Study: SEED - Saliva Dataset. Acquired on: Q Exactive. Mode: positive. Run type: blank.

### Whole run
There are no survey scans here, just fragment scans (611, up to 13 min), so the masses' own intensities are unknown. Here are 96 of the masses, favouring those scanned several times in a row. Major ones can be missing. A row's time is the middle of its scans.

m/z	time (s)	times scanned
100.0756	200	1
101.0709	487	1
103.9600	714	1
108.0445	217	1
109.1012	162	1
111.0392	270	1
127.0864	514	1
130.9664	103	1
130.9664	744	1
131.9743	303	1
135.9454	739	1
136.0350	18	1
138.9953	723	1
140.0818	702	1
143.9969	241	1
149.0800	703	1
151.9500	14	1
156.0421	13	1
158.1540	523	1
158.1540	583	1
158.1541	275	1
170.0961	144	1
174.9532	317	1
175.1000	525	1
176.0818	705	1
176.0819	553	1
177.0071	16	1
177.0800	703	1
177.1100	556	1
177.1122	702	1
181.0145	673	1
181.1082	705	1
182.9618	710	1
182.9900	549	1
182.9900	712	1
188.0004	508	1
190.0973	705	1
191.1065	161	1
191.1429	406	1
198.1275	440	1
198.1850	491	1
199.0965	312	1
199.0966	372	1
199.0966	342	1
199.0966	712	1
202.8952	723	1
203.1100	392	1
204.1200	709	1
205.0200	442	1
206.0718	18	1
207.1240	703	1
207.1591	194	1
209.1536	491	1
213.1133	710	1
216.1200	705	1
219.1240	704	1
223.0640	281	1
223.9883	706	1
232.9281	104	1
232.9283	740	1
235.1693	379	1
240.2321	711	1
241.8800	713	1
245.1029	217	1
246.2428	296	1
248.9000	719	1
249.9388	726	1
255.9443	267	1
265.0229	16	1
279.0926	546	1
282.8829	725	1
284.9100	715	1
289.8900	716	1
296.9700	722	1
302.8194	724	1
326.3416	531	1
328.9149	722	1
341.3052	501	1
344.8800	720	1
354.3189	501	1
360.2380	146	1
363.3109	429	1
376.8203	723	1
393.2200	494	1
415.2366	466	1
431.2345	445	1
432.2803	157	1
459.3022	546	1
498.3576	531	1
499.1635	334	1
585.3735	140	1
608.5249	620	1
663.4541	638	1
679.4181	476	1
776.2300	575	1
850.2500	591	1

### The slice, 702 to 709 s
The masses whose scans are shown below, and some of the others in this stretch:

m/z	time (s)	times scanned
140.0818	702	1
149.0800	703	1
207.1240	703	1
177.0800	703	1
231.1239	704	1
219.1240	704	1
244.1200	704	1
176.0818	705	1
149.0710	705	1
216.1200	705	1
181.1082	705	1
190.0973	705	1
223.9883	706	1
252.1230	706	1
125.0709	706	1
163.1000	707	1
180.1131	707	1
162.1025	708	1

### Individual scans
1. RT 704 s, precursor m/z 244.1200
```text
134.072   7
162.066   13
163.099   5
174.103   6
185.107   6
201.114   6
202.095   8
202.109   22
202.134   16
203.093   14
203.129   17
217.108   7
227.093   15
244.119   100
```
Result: Mass differences fit NH3 to 227.093, HCN to 217.108, C2H2O to 202.109, HNCO to 201.114. By mass alone: 174.103 C10H12N3+, 134.072 C7H8N3+. No formula scored well. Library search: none.

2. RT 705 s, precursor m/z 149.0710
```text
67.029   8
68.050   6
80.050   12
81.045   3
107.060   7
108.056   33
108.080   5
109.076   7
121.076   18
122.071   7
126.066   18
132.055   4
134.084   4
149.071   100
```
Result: Ion formula probably C8H9N2O+. May be an in-source fragment.

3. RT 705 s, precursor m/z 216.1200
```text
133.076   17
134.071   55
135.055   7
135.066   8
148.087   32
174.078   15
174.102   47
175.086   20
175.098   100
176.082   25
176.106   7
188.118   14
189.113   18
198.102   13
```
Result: By mass alone: 148.087 C8H10N3+, 134.071 C7H8N3+, 133.076 C8H9N2+. No formula scored well. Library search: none.

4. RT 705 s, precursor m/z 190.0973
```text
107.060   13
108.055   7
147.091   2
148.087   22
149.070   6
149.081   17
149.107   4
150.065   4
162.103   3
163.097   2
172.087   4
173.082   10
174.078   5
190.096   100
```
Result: C10H12N3O+; most likely C10H11N3O as [M+H]+. No structure assigned. Estimated probability 0.77.
Peak formulas, by exact mass:
  m/z 190.096 precursor
  m/z 172.087 C10H10N3+
  m/z 162.103 C9H12N3+
  m/z 150.065 C7H8N3O+
  m/z 149.070 C8H9N2O+
  m/z 148.087 C8H10N3+
  m/z 147.091 C9H11N2+
  m/z 108.055 C5H6N3+
  m/z 107.060 C6H7N2+
Possible structures for C10H11N3O [M+H]+ (probability):
  Cc1cc(C)n2c(=O)cc(C)nc2n1 (in silico) (0.10)
  none of these (0.90)

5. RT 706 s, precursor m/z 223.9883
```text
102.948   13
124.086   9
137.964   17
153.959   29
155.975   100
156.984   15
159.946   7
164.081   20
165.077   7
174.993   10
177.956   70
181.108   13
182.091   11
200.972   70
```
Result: Likely inorganic or metal-containing ion. Estimated probability 0.80.

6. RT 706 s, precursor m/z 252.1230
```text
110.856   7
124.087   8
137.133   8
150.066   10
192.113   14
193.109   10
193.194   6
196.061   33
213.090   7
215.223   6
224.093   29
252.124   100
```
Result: Ion formula probably C13H18NO4+. This scan alone may not settle the call.

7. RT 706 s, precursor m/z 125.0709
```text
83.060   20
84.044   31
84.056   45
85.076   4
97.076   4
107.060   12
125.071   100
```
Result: Composition C6H9N2O+; not identified further. Estimated probability 1.00. Likely class: Diazines.
Peak formulas, by exact mass:
  m/z 125.071 precursor
  m/z 107.060 C6H7N2+
  m/z 97.076 C5H9N2+
  m/z 84.044 C4H6NO+
  m/z 83.060 C4H7N2+

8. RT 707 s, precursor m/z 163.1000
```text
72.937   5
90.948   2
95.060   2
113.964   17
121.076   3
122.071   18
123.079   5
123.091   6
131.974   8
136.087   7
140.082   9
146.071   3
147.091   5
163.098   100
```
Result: No formula scored well. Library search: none.

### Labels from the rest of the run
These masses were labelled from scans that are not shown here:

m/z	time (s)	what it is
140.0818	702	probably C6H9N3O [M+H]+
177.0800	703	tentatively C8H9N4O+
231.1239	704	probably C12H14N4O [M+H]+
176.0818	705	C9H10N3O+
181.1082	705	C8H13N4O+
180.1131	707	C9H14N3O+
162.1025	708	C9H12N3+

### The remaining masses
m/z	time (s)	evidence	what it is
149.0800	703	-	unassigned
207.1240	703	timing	probably [M+NH4]+ of the molecule that gives 190.0973 (C10H11N3O)
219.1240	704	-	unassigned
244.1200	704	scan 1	unassigned
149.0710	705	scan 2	tentatively C8H9N2O+
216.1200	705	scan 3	unassigned
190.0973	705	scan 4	probably C10H11N3O [M+H]+
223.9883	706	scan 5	probably an inorganic or metal-containing ion
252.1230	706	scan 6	tentatively C13H18NO4+
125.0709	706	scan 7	C6H9N2O+
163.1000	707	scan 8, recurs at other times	unassigned (perhaps background, or a peak's tail)

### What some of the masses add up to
- At 705 s, 2 masses probably come from one molecule, C10H11N3O: 190.0973 [M+H]+ and 207.1240 [M+NH4]+.